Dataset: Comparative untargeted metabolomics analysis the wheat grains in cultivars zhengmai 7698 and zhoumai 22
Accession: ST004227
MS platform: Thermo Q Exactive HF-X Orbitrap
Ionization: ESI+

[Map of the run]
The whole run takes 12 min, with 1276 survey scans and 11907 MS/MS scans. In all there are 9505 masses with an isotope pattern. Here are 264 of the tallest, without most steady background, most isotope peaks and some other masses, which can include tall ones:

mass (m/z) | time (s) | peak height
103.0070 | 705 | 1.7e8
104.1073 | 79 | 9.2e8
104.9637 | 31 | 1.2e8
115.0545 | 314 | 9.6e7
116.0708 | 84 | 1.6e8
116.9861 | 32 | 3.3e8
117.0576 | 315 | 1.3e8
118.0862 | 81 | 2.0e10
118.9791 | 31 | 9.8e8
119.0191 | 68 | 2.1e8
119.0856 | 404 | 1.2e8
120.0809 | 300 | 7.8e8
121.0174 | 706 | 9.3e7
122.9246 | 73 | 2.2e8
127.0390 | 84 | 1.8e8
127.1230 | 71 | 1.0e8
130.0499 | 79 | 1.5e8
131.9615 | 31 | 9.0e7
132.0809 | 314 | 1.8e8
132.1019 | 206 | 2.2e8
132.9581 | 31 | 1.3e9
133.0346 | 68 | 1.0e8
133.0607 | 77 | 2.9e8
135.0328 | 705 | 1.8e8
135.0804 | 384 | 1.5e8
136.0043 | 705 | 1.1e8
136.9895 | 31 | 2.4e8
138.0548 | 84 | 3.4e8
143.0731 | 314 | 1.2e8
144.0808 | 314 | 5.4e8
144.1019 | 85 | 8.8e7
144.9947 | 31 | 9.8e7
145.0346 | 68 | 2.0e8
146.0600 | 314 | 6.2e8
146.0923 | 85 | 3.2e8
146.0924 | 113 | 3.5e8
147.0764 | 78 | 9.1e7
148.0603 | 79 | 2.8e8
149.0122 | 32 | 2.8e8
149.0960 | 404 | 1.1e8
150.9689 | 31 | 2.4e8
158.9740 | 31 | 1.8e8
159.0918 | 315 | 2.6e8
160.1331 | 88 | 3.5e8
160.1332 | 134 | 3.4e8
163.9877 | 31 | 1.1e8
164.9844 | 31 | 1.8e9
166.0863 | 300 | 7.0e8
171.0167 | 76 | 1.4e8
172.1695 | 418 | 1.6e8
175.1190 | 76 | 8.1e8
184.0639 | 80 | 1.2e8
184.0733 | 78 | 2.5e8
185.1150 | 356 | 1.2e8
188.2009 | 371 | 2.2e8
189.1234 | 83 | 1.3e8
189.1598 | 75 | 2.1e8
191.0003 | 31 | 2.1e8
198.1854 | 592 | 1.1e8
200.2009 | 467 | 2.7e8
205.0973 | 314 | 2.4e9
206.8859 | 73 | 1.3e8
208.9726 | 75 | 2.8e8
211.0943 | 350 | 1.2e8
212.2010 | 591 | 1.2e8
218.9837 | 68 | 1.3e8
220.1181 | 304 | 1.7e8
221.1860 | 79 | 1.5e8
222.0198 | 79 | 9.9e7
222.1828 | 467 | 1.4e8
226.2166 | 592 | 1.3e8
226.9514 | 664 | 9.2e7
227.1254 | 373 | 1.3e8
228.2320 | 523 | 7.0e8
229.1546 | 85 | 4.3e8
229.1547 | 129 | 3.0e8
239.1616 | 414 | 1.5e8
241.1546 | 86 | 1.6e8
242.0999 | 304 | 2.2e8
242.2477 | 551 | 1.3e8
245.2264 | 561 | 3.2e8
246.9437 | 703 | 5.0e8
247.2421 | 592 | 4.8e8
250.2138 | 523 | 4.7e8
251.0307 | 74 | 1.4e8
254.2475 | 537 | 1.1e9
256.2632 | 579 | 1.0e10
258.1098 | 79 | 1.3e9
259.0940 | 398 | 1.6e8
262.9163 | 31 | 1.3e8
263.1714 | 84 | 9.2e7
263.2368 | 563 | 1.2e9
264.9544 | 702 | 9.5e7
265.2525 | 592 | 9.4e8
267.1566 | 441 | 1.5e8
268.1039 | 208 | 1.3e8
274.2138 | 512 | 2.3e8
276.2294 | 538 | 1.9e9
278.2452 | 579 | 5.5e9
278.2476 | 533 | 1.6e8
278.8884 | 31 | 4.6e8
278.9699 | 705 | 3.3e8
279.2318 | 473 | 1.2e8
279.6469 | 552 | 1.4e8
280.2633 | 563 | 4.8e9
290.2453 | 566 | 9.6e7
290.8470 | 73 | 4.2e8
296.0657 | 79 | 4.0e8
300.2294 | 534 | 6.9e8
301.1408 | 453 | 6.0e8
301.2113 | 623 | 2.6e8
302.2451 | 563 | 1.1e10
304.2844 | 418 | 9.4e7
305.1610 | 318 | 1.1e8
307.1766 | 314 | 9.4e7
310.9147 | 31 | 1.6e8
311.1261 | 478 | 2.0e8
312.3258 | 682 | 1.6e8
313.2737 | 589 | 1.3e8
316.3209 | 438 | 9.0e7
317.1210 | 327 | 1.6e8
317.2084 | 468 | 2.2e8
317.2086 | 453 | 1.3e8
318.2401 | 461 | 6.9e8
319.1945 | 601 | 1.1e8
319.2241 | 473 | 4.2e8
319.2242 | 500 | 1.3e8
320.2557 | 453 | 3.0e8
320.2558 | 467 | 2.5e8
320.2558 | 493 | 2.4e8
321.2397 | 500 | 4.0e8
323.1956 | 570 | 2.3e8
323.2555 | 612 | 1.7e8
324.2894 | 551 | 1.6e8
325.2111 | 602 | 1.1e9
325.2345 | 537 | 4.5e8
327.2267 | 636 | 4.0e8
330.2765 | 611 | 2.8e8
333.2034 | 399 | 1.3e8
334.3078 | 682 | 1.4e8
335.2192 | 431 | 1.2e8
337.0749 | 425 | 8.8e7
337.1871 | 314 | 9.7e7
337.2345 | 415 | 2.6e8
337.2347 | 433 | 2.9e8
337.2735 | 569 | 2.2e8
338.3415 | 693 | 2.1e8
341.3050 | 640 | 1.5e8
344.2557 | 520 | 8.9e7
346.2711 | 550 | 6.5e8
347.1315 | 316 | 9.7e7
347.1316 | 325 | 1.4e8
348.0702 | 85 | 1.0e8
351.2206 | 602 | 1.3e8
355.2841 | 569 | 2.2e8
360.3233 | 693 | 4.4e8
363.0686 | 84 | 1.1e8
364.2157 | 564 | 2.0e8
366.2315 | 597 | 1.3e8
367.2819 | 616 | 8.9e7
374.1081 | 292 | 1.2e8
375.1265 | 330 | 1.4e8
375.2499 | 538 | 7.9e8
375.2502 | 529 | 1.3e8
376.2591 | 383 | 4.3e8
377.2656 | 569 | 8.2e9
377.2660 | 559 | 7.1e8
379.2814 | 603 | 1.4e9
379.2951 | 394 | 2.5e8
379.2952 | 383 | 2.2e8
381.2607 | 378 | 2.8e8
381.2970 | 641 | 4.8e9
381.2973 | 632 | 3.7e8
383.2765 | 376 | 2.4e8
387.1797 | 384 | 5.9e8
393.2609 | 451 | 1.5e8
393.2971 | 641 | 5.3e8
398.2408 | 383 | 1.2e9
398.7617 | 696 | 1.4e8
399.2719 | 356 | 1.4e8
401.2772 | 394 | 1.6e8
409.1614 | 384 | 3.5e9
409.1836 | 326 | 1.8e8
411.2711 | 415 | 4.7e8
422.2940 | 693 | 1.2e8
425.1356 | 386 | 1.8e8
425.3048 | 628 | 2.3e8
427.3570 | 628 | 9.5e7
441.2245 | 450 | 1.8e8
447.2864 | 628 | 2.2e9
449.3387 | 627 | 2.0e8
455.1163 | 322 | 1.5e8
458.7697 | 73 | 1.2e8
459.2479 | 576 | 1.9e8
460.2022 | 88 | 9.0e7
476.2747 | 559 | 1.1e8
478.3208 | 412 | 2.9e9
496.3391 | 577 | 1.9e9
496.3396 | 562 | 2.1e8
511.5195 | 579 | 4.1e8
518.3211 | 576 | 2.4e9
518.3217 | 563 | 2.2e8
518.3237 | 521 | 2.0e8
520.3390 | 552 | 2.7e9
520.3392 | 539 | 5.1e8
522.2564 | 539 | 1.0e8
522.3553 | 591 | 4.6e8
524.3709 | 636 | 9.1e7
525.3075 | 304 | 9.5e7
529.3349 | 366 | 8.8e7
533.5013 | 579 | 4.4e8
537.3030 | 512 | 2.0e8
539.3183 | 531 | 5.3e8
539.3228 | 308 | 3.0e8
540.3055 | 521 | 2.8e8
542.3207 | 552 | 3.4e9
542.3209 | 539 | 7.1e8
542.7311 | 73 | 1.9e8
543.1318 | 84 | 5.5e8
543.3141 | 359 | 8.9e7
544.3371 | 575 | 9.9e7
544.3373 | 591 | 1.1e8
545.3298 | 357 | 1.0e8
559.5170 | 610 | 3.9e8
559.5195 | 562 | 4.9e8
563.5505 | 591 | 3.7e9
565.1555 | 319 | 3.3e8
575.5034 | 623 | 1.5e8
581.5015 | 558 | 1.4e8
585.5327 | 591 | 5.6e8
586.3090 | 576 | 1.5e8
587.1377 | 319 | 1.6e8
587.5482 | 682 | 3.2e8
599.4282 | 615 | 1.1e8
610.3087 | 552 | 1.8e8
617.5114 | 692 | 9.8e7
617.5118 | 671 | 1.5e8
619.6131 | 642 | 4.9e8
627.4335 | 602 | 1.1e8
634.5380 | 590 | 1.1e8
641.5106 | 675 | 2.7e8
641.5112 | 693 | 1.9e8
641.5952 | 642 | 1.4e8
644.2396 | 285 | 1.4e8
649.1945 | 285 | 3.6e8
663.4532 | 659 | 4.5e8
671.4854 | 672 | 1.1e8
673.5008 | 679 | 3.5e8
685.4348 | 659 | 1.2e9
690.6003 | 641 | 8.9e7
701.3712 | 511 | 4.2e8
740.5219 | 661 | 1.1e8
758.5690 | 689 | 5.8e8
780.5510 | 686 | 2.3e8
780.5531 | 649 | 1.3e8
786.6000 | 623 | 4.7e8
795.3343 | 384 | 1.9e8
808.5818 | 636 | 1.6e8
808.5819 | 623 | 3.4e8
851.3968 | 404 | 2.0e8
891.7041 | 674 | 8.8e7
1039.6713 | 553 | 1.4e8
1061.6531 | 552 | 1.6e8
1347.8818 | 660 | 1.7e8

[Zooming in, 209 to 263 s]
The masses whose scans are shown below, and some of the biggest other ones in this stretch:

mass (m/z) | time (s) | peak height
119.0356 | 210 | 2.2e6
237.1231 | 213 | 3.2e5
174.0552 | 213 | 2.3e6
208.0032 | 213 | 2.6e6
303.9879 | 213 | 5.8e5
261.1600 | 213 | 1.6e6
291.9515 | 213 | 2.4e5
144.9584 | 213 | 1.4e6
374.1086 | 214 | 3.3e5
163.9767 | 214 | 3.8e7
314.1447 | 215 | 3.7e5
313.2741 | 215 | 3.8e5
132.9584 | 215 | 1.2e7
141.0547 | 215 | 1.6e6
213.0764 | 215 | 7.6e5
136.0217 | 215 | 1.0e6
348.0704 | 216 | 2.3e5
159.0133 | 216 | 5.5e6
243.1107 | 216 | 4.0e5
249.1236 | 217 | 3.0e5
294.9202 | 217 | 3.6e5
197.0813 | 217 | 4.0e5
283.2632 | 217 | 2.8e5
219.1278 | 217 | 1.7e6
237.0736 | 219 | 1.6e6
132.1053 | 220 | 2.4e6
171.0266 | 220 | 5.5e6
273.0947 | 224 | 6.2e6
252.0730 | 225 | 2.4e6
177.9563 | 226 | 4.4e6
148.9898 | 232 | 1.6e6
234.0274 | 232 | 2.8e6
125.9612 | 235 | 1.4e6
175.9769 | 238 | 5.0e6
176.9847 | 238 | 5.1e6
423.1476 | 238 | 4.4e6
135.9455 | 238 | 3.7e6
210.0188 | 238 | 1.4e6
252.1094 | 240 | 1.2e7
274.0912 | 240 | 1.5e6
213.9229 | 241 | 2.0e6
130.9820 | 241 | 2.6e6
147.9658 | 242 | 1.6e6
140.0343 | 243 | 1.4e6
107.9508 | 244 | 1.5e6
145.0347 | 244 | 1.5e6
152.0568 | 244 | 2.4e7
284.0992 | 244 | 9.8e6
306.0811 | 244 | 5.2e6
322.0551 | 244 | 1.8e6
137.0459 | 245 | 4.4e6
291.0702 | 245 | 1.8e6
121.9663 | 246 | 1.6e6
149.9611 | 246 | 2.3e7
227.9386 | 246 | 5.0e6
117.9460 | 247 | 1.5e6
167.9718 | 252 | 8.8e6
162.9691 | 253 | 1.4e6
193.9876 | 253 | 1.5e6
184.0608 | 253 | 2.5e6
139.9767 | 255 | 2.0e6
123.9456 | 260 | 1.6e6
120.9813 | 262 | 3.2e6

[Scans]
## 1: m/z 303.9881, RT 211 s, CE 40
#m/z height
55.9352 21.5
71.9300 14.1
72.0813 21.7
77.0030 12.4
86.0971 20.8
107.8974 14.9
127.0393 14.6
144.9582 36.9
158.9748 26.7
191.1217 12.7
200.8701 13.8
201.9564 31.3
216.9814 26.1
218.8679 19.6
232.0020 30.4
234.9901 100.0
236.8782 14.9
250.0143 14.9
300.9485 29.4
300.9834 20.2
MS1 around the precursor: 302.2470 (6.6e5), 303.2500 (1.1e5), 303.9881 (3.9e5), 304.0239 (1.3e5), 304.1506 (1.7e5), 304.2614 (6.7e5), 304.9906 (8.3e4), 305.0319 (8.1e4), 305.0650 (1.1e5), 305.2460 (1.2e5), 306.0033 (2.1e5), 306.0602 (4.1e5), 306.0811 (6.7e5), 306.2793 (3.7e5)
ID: Low-mass fragments fit 86.0971 C5H12N+, 72.0813 C4H10N+. The spectrum may be mixed.

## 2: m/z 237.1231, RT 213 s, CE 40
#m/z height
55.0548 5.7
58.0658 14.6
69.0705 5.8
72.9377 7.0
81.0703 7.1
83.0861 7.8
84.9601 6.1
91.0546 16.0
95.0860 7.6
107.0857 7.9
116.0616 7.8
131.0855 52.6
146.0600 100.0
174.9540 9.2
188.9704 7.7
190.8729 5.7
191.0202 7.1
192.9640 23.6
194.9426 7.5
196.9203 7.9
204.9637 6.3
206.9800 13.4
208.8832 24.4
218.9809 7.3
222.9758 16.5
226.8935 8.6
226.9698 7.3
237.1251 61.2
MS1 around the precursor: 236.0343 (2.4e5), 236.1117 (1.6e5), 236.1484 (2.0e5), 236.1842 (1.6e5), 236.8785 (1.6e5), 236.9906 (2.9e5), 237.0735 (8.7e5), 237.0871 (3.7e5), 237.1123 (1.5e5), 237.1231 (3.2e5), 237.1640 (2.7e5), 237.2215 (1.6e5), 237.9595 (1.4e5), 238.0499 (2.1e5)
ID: Losses from the precursor: C3H9NO2 to 146.0600. Low-mass fragments fit 131.0855 C10H11+, 107.0857 C8H11+, 95.0860 C7H11+, 91.0546 C7H7+, 83.0861 C6H11+, 81.0703 C6H9+, 69.0705 C5H9+, 58.0658 C3H8N+, 55.0548 C4H7+. The spectrum may be mixed.

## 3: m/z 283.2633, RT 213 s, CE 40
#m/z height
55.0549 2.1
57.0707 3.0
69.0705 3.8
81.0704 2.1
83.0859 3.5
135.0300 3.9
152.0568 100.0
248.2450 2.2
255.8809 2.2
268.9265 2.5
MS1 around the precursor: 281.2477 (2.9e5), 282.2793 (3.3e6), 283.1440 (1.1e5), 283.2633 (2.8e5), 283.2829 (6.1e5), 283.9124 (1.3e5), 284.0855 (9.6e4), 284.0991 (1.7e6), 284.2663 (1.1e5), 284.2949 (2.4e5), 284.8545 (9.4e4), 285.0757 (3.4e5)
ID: Best ion formula, uncertain: C18H35O2+. This spectrum alone may not be enough to confirm it. Some main peaks are unassigned, so the spectrum may be mixed. The spectrum may be mixed.

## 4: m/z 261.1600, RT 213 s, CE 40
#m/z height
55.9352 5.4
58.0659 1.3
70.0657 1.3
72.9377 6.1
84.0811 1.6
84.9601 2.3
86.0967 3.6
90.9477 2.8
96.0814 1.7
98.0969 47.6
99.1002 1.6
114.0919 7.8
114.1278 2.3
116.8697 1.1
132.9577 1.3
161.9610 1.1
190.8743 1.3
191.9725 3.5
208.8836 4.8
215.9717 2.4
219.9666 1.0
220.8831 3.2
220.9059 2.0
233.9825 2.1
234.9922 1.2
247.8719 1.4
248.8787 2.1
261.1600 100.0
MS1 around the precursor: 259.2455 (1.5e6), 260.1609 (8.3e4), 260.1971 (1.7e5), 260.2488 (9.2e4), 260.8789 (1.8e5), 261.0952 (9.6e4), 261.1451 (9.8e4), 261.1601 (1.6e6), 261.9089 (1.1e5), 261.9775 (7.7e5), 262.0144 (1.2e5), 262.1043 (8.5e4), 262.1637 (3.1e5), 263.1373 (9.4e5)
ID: Low-mass fragments fit 114.0919 C6H12NO+, 98.0969 C6H12N+, 86.0967 C5H12N+. Ranked ion formulas (unconfirmed): C15H21N2O2+ 0.33.

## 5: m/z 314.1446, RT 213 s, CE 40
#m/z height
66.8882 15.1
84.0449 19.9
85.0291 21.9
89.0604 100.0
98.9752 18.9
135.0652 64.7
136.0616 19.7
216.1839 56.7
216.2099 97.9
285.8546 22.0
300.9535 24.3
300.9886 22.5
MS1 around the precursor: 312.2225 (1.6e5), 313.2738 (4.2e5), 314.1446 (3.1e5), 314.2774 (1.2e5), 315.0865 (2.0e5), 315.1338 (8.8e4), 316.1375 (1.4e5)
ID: Low-mass fragments fit 89.0604 C4H9O2+, 85.0291 C4H5O2+, 84.0449 C4H6NO+.

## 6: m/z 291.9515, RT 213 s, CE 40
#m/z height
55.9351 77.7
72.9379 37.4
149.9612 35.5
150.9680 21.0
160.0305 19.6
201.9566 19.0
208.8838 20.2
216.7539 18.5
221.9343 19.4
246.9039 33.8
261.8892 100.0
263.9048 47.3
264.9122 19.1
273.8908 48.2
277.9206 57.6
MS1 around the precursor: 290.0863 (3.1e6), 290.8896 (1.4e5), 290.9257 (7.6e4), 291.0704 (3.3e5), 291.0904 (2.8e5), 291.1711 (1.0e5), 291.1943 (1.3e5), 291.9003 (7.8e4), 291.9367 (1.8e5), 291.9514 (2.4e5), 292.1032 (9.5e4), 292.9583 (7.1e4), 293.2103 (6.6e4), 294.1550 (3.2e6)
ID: Reads as inorganic or metal-containing ion. The spectrum may be mixed.

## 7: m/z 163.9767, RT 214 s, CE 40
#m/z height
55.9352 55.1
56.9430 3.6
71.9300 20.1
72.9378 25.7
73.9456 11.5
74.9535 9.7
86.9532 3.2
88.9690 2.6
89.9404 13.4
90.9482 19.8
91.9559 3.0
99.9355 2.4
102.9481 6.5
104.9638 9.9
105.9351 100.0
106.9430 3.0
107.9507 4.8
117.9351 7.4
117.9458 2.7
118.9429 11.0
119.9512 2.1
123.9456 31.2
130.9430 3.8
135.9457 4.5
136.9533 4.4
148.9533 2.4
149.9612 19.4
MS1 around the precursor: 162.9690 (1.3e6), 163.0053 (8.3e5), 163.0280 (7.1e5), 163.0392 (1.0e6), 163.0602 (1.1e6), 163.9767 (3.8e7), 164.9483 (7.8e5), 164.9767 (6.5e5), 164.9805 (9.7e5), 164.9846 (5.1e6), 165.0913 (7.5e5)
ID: Reads as inorganic or metal-containing ion.

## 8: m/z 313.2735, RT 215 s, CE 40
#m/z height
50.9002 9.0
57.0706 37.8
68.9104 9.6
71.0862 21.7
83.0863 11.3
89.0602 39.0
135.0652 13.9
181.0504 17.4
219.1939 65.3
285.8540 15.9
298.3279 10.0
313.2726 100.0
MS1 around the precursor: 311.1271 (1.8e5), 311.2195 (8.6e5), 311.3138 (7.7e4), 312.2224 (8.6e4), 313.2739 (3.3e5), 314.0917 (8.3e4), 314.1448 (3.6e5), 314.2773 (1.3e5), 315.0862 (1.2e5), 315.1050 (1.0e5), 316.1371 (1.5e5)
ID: Low-mass fragments fit 89.0602 C4H9O2+, 83.0863 C6H11+, 71.0862 C5H11+, 57.0706 C4H9+.

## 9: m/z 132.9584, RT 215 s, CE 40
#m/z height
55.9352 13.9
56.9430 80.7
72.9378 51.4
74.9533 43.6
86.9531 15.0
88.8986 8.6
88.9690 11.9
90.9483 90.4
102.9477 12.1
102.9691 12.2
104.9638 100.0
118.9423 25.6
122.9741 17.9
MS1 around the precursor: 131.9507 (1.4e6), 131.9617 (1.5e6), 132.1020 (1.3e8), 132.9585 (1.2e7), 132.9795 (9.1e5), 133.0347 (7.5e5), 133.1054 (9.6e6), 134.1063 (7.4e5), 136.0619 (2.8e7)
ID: Reads as inorganic or metal-containing ion. The spectrum may be mixed.

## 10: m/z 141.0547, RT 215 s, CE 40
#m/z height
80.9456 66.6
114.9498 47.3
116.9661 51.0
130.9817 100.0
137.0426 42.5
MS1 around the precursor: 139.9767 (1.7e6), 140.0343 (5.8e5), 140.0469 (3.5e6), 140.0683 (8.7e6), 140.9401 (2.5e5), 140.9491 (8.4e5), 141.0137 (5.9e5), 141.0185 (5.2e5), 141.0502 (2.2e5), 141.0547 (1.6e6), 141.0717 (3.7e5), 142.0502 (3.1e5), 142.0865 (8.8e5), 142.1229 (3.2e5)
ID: Best ion formula, uncertain: C7H9O3+. Some main peaks are unassigned, so the spectrum may be mixed. The spectrum may be mixed.

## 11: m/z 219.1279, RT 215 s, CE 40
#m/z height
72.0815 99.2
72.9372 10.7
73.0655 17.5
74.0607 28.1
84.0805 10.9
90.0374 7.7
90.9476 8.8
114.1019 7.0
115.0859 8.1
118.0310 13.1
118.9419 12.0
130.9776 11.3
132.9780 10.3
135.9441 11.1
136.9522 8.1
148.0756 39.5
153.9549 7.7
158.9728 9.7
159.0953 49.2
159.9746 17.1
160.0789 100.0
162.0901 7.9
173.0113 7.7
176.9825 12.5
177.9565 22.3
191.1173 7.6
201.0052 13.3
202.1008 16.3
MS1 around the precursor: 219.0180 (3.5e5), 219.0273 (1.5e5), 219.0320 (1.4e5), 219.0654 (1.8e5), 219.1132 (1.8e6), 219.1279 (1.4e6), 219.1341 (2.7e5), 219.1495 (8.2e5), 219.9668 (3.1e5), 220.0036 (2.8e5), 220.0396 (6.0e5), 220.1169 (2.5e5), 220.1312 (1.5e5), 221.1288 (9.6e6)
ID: Best ion formula, uncertain: C8H19N4OS+. This spectrum alone may not be enough to confirm it. The spectrum may be mixed.
Assigned peaks: 72.0815 C4H10N+ (loss of C4H9N3OS); 73.0655 C4H9O+ (loss of C4H10N4S); 74.0607 C3H8NO+ (loss of C5H11N3S); 84.0805 C5H10N+ (loss of C3H9N3OS); 90.0374 C3H8NS+ (loss of C5H11N3O); 115.0859 C5H11N2O+ (loss of C3H8N2S); 159.0953 C7H15N2S+ (loss of CH4N2O); 160.0789 C7H14NOS+ (loss of CH5N3); 202.1008 C8H16N3OS+ (loss of NH3)

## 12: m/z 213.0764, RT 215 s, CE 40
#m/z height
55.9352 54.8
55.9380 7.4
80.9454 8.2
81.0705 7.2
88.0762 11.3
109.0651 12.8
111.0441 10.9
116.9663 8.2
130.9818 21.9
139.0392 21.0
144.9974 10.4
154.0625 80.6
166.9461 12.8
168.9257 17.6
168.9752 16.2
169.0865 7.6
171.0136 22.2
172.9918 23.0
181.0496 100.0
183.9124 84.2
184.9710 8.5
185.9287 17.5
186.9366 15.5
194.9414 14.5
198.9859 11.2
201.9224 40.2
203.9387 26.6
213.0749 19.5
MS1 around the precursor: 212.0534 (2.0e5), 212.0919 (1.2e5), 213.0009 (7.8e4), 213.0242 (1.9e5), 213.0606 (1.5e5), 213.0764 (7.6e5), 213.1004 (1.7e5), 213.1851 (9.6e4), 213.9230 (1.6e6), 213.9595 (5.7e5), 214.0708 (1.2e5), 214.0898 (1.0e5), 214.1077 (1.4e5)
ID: Tentatively Methyl syringate, COC(=O)c1cc(OC)c(O)c(OC)c1 (C10H12O5, [M+H]+). Some main peaks are unassigned, so the spectrum may be mixed. The spectrum may be mixed.

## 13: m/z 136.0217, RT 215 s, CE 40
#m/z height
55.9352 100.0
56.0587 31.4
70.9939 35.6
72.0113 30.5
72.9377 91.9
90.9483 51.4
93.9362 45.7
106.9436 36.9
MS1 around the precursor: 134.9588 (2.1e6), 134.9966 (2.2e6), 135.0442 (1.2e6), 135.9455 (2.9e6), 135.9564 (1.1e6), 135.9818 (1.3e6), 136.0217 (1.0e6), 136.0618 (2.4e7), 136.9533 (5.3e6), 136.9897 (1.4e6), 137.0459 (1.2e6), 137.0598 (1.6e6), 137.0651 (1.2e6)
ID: Reads as inorganic or metal-containing ion. The spectrum may be mixed.

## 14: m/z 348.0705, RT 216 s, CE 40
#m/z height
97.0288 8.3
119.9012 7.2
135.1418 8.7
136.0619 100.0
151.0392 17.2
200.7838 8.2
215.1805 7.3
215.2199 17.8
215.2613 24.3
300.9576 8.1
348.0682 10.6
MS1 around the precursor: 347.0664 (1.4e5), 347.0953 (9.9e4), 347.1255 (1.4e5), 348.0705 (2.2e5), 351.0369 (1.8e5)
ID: Tentatively adenosine 5'-monophosphate, Nc1ncnc2c1ncn2C1OC(COP(=O)(O)O)C(O)C1O (C10H14N5O7P, [M+H]+).
Assigned peaks: 97.0288 C5H5O2+; 136.0619 C5H6N5+; 348.0682 precursor
Candidates for C10H14N5O7P [M+H]+, with the chance of each: adenosine 5'-monophosphate, Nc1ncnc2c1ncn2C1OC(COP(=O)(O)O)C(O)C1O: 0.53; 2'-Adenylic acid, Nc1ncnc2c1ncn2C1OC(CO)C(O)C1OP(=O)(O)O: 0.07; 3'-AMP, Nc1ncnc2c1ncn2C1OC(CO)C(OP(=O)(O)O)C1O: 0.03; not listed: 0.37

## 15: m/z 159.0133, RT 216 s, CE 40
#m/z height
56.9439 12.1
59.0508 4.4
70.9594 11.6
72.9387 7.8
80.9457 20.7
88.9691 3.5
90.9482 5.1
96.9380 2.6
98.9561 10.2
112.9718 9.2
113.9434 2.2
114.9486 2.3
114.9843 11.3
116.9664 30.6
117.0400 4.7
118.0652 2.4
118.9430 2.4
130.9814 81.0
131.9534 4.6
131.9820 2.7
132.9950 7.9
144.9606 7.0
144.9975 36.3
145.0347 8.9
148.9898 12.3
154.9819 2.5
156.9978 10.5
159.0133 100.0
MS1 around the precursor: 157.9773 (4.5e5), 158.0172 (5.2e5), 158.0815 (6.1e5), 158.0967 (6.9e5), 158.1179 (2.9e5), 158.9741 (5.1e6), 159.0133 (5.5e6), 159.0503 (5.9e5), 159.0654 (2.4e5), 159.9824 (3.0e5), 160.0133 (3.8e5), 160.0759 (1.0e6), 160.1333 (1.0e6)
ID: Reads as inorganic or metal-containing ion. The spectrum may be mixed.

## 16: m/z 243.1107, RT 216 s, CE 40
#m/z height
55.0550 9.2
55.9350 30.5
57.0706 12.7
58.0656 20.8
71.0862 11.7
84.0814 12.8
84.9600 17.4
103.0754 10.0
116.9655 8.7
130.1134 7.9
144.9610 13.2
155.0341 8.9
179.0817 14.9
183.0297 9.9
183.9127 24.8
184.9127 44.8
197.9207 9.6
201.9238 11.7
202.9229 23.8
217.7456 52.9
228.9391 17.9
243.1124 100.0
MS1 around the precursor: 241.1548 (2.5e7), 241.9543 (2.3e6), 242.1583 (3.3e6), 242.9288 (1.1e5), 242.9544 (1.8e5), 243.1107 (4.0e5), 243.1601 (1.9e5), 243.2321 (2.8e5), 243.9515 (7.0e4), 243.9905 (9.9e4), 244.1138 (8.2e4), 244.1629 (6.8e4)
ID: Composition C12H16N2NaO2+; not identified further. Another ion of the same compound would help confirm this. The spectrum may be mixed.

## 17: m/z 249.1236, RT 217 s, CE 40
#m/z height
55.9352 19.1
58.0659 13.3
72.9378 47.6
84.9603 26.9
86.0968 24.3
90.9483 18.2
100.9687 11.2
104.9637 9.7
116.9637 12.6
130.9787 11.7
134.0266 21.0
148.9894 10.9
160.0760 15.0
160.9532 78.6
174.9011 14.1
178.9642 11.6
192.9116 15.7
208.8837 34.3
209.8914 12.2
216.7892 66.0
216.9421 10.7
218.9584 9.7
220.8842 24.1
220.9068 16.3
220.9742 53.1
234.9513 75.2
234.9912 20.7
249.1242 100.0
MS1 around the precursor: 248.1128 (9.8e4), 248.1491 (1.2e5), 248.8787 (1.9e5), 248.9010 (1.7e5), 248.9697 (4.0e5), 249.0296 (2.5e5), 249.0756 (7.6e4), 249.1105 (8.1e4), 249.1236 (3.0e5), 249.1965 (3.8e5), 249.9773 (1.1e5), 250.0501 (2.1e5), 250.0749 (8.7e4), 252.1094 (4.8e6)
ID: Reads as inorganic or metal-containing ion. The spectrum may be mixed.

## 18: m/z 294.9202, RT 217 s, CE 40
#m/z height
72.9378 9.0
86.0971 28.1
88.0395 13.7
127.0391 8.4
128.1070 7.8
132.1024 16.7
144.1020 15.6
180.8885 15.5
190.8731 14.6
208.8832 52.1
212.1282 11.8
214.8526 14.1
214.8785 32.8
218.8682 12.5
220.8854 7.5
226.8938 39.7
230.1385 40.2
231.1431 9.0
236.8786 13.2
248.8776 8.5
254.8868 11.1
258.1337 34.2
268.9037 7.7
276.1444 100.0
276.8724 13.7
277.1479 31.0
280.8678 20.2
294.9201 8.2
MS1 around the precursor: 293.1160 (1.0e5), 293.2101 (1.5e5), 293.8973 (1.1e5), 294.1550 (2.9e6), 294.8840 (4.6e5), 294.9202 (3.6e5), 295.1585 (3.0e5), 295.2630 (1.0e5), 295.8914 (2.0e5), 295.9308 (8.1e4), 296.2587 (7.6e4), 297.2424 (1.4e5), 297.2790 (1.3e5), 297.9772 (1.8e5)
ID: Reads as inorganic or metal-containing ion. This scan alone may not settle the call. The spectrum may be mixed.

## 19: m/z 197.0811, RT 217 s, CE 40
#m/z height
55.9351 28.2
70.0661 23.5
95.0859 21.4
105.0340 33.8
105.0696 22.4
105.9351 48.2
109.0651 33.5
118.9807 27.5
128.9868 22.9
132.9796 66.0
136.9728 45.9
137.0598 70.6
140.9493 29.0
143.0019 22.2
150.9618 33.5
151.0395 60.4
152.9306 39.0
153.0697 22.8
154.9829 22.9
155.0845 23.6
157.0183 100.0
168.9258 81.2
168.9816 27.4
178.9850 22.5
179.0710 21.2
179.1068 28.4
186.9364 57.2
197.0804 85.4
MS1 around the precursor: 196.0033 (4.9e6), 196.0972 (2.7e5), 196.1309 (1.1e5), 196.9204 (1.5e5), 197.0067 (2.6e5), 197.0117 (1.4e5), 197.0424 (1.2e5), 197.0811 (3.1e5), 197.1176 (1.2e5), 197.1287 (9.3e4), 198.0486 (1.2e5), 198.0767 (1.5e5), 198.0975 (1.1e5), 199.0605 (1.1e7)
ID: Losses from the precursor: C2H6O to 151.0395, C2H4O2 to 137.0598. Low-mass fragments fit 109.0651 C7H9O+, 105.0696 C8H9+, 95.0859 C7H11+. The spectrum may be mixed.

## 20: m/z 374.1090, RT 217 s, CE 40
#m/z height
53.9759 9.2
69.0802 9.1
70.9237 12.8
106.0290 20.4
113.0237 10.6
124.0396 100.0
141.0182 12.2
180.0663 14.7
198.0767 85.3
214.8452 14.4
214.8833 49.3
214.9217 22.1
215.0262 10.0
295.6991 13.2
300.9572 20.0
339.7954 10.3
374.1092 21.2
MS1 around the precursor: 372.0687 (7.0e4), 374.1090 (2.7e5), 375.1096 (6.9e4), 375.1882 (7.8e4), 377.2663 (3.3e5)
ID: Losses from the precursor: C6H8O6 to 198.0767. Low-mass fragments fit 124.0396 C6H6NO2+, 113.0237 C5H5O3+.

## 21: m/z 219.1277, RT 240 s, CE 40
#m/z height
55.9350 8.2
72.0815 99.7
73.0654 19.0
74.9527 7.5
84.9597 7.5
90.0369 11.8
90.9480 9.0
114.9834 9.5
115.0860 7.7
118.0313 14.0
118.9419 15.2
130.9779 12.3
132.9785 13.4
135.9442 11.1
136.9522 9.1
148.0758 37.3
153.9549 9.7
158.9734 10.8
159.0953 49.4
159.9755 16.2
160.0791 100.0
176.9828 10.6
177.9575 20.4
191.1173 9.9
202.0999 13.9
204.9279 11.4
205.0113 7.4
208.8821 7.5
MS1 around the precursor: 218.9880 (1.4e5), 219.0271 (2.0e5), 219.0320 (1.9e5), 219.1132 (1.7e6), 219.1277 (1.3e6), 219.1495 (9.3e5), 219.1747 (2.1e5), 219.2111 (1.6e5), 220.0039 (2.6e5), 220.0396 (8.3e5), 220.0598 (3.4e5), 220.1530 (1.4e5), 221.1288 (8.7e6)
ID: Best ion formula, uncertain: C8H19N4OS+. This spectrum alone may not be enough to confirm it. The spectrum may be mixed.
Assigned peaks: 72.0815 C4H10N+ (loss of C4H9N3OS); 73.0654 C4H9O+ (loss of C4H10N4S); 90.0369 C3H8NS+ (loss of C5H11N3O); 115.0860 C5H11N2O+ (loss of C3H8N2S); 159.0953 C7H15N2S+ (loss of CH4N2O); 160.0791 C7H14NOS+ (loss of CH5N3)

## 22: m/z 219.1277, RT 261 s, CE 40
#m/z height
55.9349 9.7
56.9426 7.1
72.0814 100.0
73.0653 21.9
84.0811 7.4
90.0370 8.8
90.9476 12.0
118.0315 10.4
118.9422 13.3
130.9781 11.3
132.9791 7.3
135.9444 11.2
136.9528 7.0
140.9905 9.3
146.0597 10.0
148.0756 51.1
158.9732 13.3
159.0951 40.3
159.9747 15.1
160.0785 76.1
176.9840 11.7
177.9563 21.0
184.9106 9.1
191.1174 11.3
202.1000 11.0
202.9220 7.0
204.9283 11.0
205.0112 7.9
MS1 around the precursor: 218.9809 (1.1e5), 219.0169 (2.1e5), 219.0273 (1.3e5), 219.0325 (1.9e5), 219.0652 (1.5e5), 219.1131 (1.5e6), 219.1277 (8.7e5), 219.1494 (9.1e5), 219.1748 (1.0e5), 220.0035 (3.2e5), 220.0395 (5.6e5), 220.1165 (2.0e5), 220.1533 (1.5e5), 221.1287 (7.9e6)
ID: Ion C8H19N4OS+, likely [M+H]+ of C8H18N4OS; structure open. Likely class: Carboxylic acids and derivatives. This scan alone may not settle the call. The spectrum may be mixed.
Assigned peaks: 72.0814 C4H10N+ (loss of C4H9N3OS); 73.0653 C4H9O+ (loss of C4H10N4S); 84.0811 C5H10N+ (loss of C3H9N3OS); 90.0370 C3H8NS+ (loss of C5H11N3O); 159.0951 C7H15N2S+ (loss of CH4N2O)

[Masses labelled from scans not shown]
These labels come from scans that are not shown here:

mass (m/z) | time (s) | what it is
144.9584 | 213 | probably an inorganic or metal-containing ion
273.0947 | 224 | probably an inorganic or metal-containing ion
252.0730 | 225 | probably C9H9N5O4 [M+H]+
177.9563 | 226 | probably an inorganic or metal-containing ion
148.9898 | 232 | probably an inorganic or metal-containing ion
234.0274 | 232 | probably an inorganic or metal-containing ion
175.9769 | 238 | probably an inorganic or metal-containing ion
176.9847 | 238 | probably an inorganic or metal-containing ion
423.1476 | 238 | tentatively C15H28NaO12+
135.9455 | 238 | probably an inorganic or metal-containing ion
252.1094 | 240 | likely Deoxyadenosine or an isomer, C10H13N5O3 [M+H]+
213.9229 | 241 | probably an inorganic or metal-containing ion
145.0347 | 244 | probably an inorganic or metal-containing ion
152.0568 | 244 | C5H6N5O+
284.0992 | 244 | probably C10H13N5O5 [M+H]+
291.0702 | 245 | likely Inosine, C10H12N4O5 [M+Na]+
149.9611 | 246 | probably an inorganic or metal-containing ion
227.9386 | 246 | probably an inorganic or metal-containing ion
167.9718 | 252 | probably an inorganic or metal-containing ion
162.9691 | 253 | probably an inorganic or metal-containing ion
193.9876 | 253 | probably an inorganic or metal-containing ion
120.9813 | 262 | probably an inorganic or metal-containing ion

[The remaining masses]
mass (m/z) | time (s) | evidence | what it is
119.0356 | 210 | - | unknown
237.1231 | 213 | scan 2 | unknown
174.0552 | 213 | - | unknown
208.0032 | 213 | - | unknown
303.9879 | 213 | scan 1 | unknown
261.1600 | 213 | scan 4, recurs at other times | unknown (perhaps background, or a peak's tail)
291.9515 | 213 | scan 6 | probably an inorganic or metal-containing ion
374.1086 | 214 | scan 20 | unknown
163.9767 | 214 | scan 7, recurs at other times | probably an inorganic or metal-containing ion (perhaps background, or a peak's tail)
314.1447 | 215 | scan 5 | unknown
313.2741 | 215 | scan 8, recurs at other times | unknown (perhaps background, or a peak's tail)
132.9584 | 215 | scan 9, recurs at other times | probably an inorganic or metal-containing ion (perhaps background, or a peak's tail)
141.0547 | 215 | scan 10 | tentatively C7H9O3+ (the spectrum may be mixed)
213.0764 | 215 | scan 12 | tentatively Methyl syringate, C10H12O5 [M+H]+ (the spectrum may be mixed)
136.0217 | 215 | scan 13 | probably an inorganic or metal-containing ion
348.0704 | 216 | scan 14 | tentatively adenosine 5'-monophosphate, C10H14N5O7P [M+H]+
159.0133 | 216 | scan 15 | probably an inorganic or metal-containing ion
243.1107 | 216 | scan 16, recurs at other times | probably C12H16N2NaO2+ (the spectrum may be mixed) (perhaps background, or a peak's tail)
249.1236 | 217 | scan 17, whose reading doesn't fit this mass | unknown
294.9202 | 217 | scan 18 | probably an inorganic or metal-containing ion
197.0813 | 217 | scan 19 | unknown
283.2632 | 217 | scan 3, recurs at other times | tentatively C18H35O2+ (the spectrum may be mixed) (perhaps background, or a peak's tail)
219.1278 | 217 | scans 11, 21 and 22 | probably C8H18N4OS [M+H]+ (the spectrum may be mixed)
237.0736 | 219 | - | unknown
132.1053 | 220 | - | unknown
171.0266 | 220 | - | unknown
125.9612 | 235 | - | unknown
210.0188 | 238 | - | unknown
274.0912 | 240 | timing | probably [M+Na]+ of the molecule that gives 252.1094 (likely Deoxyadenosine or an isomer)
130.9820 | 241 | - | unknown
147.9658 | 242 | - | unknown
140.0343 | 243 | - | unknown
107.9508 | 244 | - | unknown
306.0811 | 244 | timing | probably [M+Na]+ of the molecule that gives 284.0992 (C10H13N5O5)
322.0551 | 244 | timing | probably [M+K]+ of the molecule that gives 284.0992 (C10H13N5O5)
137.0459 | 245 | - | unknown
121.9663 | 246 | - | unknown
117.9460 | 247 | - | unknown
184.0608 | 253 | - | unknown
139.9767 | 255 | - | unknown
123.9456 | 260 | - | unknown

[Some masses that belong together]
- At 240 s, 2 masses probably come from one molecule, likely Deoxyadenosine or an isomer (C10H13N5O3): 252.1094 [M+H]+ and 274.0912 [M+Na]+.
- At 244 s, 3 masses probably come from one molecule, C10H13N5O5: 284.0992 [M+H]+, 306.0811 [M+Na]+ and 322.0551 [M+K]+.